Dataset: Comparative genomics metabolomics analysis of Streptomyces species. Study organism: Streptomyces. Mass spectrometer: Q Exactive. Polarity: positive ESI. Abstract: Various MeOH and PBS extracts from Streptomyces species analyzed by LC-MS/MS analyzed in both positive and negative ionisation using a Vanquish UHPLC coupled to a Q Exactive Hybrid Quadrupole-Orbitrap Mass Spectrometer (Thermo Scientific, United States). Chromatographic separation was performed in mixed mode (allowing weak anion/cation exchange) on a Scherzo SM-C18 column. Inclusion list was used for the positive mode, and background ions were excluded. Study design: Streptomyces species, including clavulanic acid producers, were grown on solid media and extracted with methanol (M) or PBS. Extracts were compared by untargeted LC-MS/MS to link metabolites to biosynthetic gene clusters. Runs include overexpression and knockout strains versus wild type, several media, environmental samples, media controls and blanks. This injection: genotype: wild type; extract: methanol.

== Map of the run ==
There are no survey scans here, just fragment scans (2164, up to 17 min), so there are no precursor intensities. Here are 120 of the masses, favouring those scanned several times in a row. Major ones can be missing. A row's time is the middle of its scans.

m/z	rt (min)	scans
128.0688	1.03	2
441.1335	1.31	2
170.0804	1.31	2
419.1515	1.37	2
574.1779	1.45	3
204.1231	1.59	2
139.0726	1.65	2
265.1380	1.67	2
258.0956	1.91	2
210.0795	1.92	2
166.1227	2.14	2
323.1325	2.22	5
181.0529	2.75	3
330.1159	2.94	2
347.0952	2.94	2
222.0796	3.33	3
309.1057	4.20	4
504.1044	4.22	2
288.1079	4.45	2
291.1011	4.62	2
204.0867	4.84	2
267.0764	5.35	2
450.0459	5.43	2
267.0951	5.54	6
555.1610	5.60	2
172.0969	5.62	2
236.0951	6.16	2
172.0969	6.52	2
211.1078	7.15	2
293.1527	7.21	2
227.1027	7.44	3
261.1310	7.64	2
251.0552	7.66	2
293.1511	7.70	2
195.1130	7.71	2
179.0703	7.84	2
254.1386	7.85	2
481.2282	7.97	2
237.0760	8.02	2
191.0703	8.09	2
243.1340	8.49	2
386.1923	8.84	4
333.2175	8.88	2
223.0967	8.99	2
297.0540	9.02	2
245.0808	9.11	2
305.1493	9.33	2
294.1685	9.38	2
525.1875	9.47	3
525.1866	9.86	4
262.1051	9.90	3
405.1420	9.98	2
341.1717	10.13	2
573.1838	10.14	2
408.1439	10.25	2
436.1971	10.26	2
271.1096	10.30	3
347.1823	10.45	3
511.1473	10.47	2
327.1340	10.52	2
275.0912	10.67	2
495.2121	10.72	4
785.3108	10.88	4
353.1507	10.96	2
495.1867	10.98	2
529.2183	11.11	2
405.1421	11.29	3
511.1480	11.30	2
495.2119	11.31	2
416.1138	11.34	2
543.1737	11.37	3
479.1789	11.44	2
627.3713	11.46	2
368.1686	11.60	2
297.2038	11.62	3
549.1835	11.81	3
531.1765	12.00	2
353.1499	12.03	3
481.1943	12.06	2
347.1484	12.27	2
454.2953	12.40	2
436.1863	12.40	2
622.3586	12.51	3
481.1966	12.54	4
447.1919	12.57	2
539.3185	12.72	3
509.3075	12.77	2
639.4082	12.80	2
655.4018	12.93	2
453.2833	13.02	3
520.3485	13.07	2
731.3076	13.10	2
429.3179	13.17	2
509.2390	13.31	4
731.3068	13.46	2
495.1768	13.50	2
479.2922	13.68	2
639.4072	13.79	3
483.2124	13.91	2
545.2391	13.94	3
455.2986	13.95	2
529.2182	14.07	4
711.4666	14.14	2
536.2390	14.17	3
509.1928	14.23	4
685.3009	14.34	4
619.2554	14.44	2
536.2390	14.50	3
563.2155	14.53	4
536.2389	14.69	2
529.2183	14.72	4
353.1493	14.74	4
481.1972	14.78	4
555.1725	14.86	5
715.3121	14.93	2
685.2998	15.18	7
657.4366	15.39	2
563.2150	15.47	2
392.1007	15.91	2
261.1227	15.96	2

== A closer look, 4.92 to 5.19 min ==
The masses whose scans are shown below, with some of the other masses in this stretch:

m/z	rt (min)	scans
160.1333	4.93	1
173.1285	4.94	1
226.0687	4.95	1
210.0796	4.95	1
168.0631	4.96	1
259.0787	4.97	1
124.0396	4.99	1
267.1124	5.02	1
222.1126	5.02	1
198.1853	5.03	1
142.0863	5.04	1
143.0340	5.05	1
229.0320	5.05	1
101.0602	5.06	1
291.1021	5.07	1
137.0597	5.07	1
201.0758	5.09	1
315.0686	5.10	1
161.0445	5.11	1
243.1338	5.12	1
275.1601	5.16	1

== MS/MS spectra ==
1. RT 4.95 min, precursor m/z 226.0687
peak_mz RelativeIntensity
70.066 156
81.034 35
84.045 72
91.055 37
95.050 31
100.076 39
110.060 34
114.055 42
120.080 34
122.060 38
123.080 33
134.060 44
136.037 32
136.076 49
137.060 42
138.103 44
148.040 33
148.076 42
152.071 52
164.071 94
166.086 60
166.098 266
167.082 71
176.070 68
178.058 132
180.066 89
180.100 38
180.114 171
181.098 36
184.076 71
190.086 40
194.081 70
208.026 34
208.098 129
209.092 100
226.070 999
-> The ion is C8H13NNaO5+. This ion alone may not settle the call.

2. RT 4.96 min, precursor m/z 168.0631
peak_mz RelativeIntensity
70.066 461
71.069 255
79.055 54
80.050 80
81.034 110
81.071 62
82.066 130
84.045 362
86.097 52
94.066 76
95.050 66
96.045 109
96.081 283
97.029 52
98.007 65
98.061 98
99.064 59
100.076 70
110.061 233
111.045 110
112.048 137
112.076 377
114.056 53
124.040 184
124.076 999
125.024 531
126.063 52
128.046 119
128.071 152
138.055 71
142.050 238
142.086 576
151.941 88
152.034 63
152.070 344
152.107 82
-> The ion is C6H11NNaO3+. This ion alone may not settle the call.

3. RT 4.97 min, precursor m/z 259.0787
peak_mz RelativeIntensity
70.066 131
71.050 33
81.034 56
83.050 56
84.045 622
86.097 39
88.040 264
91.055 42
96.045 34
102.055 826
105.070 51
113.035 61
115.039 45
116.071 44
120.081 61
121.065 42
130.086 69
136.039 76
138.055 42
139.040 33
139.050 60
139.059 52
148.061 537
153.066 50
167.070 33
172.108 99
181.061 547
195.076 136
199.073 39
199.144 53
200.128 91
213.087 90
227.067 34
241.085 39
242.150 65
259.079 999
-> Small ions: 153.066 C7H9N2O2+, 148.061 C5H10NO4+, 121.065 C8H9O+, 116.071 C5H10NO2+, 115.039 C5H7O3+, 113.035 C4H5N2O2+, 105.070 C8H9+, 102.055 C4H8NO2+, 91.055 C7H7+, 88.040 C3H6NO2+, 83.050 C5H7O+, 81.034 C5H5O+.

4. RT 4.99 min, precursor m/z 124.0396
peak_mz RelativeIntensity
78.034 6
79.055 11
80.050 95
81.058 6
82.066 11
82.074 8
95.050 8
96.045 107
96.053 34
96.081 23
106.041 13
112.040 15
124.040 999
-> Likely formula C6H5NO2 ([M+H]+, ion C6H6NO2+). Class: Pyridines and derivatives.
Assigned peaks: 78.034 C5H4N+ (loss of CH2O2); 80.050 C5H6N+ (loss of CO2); 96.045 C5H6NO+ (loss of CO); 124.040 precursor
Candidates for C6H5NO2 [M+H]+, with the chance of each: 0.23 nicotinic acid, O=C(O)c1cccnc1; 0.05 Isonicotinic acid, O=C(O)c1ccncc1; 0.72 something else

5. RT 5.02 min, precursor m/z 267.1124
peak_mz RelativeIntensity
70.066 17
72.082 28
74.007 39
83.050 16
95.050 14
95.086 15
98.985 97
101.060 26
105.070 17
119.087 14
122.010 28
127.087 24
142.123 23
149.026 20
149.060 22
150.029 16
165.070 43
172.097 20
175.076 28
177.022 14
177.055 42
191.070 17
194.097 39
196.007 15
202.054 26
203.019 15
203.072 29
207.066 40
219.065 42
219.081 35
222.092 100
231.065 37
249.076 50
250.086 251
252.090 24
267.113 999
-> Neutral losses: NH3 to 250.086, CH3NO to 222.092. Small ions: 142.123 C8H16NO+, 127.087 C6H11N2O+, 105.070 C8H9+, 101.060 C5H9O2+.

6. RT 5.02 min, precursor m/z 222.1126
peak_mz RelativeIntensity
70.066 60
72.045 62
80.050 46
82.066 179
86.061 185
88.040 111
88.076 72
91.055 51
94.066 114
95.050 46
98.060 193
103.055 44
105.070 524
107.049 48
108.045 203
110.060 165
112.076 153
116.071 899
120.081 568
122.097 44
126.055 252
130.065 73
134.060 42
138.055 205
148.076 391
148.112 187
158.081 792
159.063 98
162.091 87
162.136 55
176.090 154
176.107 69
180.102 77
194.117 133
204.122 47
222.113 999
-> Likely formula C12H15NO3 ([M+H]+, ion C12H16NO3+).
Assigned peaks: 70.066 C4H8N+; 72.045 C3H6NO+; 80.050 C5H6N+; 82.066 C5H8N+; 86.061 C4H8NO+; 88.040 C3H6NO2+; 88.076 C4H10NO+; 91.055 C7H7+; 94.066 C6H8N+; 95.050 C6H7O+; 98.060 C5H8NO+; 103.055 C8H7+; 105.070 C8H9+; 107.049 C7H7O+; 108.045 C6H6NO+; 110.060 C6H8NO+; 112.076 C6H10NO+; 116.071 C5H10NO2+; 120.081 C8H10N+; 122.097 C8H12N+; 126.055 C6H8NO2+ (loss of C6H8O); 130.065 C9H8N+ (loss of C3H8O3); 134.060 C8H8NO+ (loss of C4H8O2); 138.055 C7H8NO2+ (loss of C5H8O); 148.076 C9H10NO+ (loss of C3H6O2); 148.112 C10H14N+ (loss of C2H2O3); 158.081 C7H12NO3+ (loss of C5H4); 162.091 C10H12NO+ (loss of C2H4O2); 176.107 C11H14NO+ (loss of CH2O2); 180.102 C10H14NO2+ (loss of C2H2O); 222.113 precursor

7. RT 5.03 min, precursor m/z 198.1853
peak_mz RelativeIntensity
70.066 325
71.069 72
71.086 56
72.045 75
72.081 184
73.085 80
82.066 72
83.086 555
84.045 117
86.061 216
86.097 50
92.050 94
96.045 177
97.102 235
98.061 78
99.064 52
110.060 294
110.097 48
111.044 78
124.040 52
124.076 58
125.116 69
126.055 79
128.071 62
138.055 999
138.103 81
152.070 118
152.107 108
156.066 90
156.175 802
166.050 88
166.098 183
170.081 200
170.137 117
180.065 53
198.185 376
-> Likely formula C12H23NO ([M+H]+, ion C12H24NO+).
Assigned peaks: 70.066 C4H8N+; 71.086 C5H11+; 72.045 C3H6NO+; 72.081 C4H10N+; 82.066 C5H8N+; 83.086 C6H11+; 84.045 C4H6NO+; 86.061 C4H8NO+; 86.097 C5H12N+; 97.102 C7H13+; 98.061 C5H8NO+; 110.097 C7H12N+ (loss of C5H12O); 156.175 C10H22N+ (loss of C2H2O); 198.185 precursor

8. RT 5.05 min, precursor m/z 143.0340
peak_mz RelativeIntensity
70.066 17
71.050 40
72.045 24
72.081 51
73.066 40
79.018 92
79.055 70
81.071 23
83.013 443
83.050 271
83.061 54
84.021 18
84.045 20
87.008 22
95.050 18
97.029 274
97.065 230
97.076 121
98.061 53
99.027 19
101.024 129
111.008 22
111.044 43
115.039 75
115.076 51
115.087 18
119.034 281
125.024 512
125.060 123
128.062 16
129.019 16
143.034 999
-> The ion is C6H7O4+.
Assigned peaks: 71.050 C4H7O+ (loss of C2O3); 79.018 C5H3O+ (loss of CH2O2 + H2O); 83.013 C4H3O2+ (loss of C2H4O2); 87.008 C3H3O3+ (loss of C3H4O); 97.029 C5H5O2+ (loss of CH2O2); 101.024 C4H5O3+ (loss of C2H2O); 111.008 C5H3O3+ (loss of CH4O); 115.039 C5H7O3+ (loss of CO); 125.024 C6H5O3+ (loss of H2O); 143.034 precursor

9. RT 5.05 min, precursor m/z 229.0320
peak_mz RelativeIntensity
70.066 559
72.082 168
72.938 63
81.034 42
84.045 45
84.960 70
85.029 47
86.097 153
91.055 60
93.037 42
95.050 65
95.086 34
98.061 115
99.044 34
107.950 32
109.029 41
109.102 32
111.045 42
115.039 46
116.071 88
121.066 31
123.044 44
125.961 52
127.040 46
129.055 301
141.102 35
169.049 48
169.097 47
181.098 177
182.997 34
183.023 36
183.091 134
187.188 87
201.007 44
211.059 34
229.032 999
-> Small ions: 129.055 C6H9O3+, 127.040 C6H7O3+, 115.039 C5H7O3+, 99.044 C5H7O2+.

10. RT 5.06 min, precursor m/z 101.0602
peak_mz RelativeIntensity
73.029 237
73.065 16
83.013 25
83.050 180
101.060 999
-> Likely formula C5H8O2 ([M+H]+, ion C5H9O2+).
Assigned peaks: 73.029 C3H5O2+ (loss of C2H4); 73.065 C4H9O+ (loss of CO); 83.050 C5H7O+ (loss of H2O); 101.060 precursor
Candidates for C5H8O2 [M+H]+, with the chance of each: 0.07 2(3H)-Furanone, dihydro-3-methyl-, (R)-, CC1CCOC1=O; 0.07 Gamma-Valerolactone, CC1CCC(=O)O1; 0.07 1,5-dioxaspiro[3.3]heptane, C1CC2(CCO2)O1; 0.07 2-ethenyloxetan-2-ol, C=CC1(O)CCO1; 0.06 Ethyl acrylate, C=CC(=O)OCC; 0.66 something else

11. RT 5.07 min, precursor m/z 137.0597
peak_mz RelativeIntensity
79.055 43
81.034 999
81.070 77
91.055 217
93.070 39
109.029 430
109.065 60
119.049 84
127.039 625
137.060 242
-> The ion is C8H9O2+.
Assigned peaks: 79.055 C6H7+ (loss of C2H2O2); 81.034 C5H5O+ (loss of C3H4O); 81.070 C6H9+ (loss of C2O2); 91.055 C7H7+ (loss of CH2O2); 109.029 C6H5O2+ (loss of C2H4); 109.065 C7H9O+ (loss of CO); 119.049 C8H7O+ (loss of H2O); 137.060 precursor

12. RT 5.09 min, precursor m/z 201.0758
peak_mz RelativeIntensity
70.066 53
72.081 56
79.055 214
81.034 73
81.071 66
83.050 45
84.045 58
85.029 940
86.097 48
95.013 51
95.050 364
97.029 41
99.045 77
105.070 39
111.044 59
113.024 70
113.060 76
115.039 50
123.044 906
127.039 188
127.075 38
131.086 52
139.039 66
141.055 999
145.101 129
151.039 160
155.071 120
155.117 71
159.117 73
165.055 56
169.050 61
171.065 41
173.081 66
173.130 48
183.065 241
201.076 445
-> The ion is C9H13O5+.
Assigned peaks: 79.055 C6H7+; 81.034 C5H5O+; 81.071 C6H9+; 83.050 C5H7O+; 85.029 C4H5O2+; 95.013 C5H3O2+; 95.050 C6H7O+; 97.029 C5H5O2+; 99.045 C5H7O2+; 111.044 C6H7O2+ (loss of C3H6O3); 113.024 C5H5O3+ (loss of C4H8O2); 113.060 C6H9O2+ (loss of C3H4O3); 115.039 C5H7O3+ (loss of C4H6O2); 123.044 C7H7O2+ (loss of C2H6O3); 127.039 C6H7O3+ (loss of C3H6O2); 139.039 C7H7O3+ (loss of C2H6O2); 141.055 C7H9O3+ (loss of C2H4O2); 151.039 C8H7O3+; 155.071 C8H11O3+ (loss of CH2O2); 165.055 C9H9O3+ (loss of 2 H2O); 169.050 C8H9O4+ (loss of CH4O); 171.065 C8H11O4+ (loss of CH2O); 173.081 C8H13O4+ (loss of CO); 183.065 C9H11O4+ (loss of H2O); 201.076 precursor

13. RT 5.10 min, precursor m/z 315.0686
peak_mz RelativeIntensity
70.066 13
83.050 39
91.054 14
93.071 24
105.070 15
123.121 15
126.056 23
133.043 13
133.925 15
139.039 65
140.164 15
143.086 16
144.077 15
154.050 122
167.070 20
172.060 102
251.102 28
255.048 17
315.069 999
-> Neutral losses: C2H4O2 to 255.048. Small ions: 143.086 C11H11+, 139.039 C7H7O3+, 105.070 C8H9+, 91.054 C7H7+, 70.066 C4H8N+.

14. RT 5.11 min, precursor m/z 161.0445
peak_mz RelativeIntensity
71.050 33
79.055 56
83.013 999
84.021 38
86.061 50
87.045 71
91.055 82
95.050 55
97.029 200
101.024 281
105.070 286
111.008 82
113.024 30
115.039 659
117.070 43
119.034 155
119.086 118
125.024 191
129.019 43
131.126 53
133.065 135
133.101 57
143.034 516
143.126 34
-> The ion is C6H9O5+.
Assigned peaks: 83.013 C4H3O2+ (loss of C2H6O3); 87.045 C4H7O2+ (loss of C2H2O3); 97.029 C5H5O2+ (loss of CH2O2 + H2O); 101.024 C4H5O3+ (loss of C2H4O2); 111.008 C5H3O3+; 115.039 C5H7O3+ (loss of CH2O2); 119.034 C4H7O4+ (loss of C2H2O); 125.024 C6H5O3+ (loss of 2 H2O); 129.019 C5H5O4+ (loss of CH4O); 143.034 C6H7O4+ (loss of H2O)

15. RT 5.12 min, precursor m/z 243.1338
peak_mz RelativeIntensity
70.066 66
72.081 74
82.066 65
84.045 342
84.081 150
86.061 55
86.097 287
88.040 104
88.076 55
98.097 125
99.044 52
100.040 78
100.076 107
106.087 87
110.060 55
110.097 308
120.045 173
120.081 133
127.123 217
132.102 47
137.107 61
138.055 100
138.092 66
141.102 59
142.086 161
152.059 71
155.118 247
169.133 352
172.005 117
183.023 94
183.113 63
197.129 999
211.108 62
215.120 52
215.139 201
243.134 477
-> Likely formula C11H18N2O4 ([M+H]+, ion C11H19N2O4+).
Assigned peaks: 70.066 C4H8N+; 72.081 C4H10N+; 82.066 C5H8N+; 84.045 C4H6NO+; 84.081 C5H10N+; 86.061 C4H8NO+; 86.097 C5H12N+; 88.040 C3H6NO2+; 88.076 C4H10NO+; 98.097 C6H12N+; 99.044 C5H7O2+; 100.040 C4H6NO2+; 100.076 C5H10NO+; 106.087 C4H12NO2+; 110.060 C6H8NO+; 110.097 C7H12N+; 120.045 C7H6NO+; 120.081 C8H10N+; 127.123 C7H15N2+; 132.102 C6H14NO2+; 137.107 C8H13N2+; 138.055 C7H8NO2+; 138.092 C8H12NO+; 141.102 C7H13N2O+; 142.086 C7H12NO2+; 155.118 C8H15N2O+ (loss of C3H4O3); 169.133 C9H17N2O+ (loss of C2H2O3); 183.113 C9H15N2O2+ (loss of C2H4O2); 197.129 C10H17N2O2+ (loss of CH2O2); 211.108 C10H15N2O3+ (loss of CH4O); 215.139 C10H19N2O3+ (loss of CO); 243.134 precursor

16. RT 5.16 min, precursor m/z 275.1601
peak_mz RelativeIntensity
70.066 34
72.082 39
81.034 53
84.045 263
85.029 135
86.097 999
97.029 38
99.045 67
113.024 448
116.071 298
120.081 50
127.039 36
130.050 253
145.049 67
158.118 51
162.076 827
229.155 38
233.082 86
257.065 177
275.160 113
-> Likely formula C12H22N2O5 ([M+H]+, ion C12H23N2O5+).
Assigned peaks: 81.034 C5H5O+; 84.045 C4H6NO+; 85.029 C4H5O2+; 86.097 C5H12N+; 99.045 C5H7O2+; 113.024 C5H5O3+; 116.071 C5H10NO2+; 120.081 C8H10N+; 130.050 C5H8NO3+; 145.049 C6H9O4+; 158.118 C8H16NO2+; 162.076 C6H12NO4+; 275.160 precursor

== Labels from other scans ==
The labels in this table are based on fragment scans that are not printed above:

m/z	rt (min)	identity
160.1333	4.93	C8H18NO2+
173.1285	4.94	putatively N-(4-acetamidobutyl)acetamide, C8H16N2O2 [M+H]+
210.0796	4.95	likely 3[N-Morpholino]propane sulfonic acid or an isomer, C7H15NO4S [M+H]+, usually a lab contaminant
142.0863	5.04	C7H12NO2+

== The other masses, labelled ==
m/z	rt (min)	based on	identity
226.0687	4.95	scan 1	probably C8H13NNaO5+
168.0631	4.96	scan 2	probably C6H11NNaO3+
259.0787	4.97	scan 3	unlabelled
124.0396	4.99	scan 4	probably C6H5NO2 [M+H]+
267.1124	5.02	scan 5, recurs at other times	unlabelled (perhaps background, or a peak's tail)
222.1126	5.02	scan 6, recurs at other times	probably C12H15NO3 [M+H]+ (perhaps background, or a peak's tail)
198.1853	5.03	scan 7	probably C12H23NO [M+H]+
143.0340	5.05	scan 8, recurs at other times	C6H7O4+ (perhaps background, or a peak's tail)
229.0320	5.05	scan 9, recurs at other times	unlabelled (perhaps background, or a peak's tail)
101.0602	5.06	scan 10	probably C5H8O2 [M+H]+
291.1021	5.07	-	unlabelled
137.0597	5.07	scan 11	C8H9O2+
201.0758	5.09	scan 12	C9H13O5+
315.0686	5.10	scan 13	unlabelled
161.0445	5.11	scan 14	C6H9O5+
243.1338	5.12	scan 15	probably C11H18N2O4 [M+H]+
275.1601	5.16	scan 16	probably C12H22N2O5 [M+H]+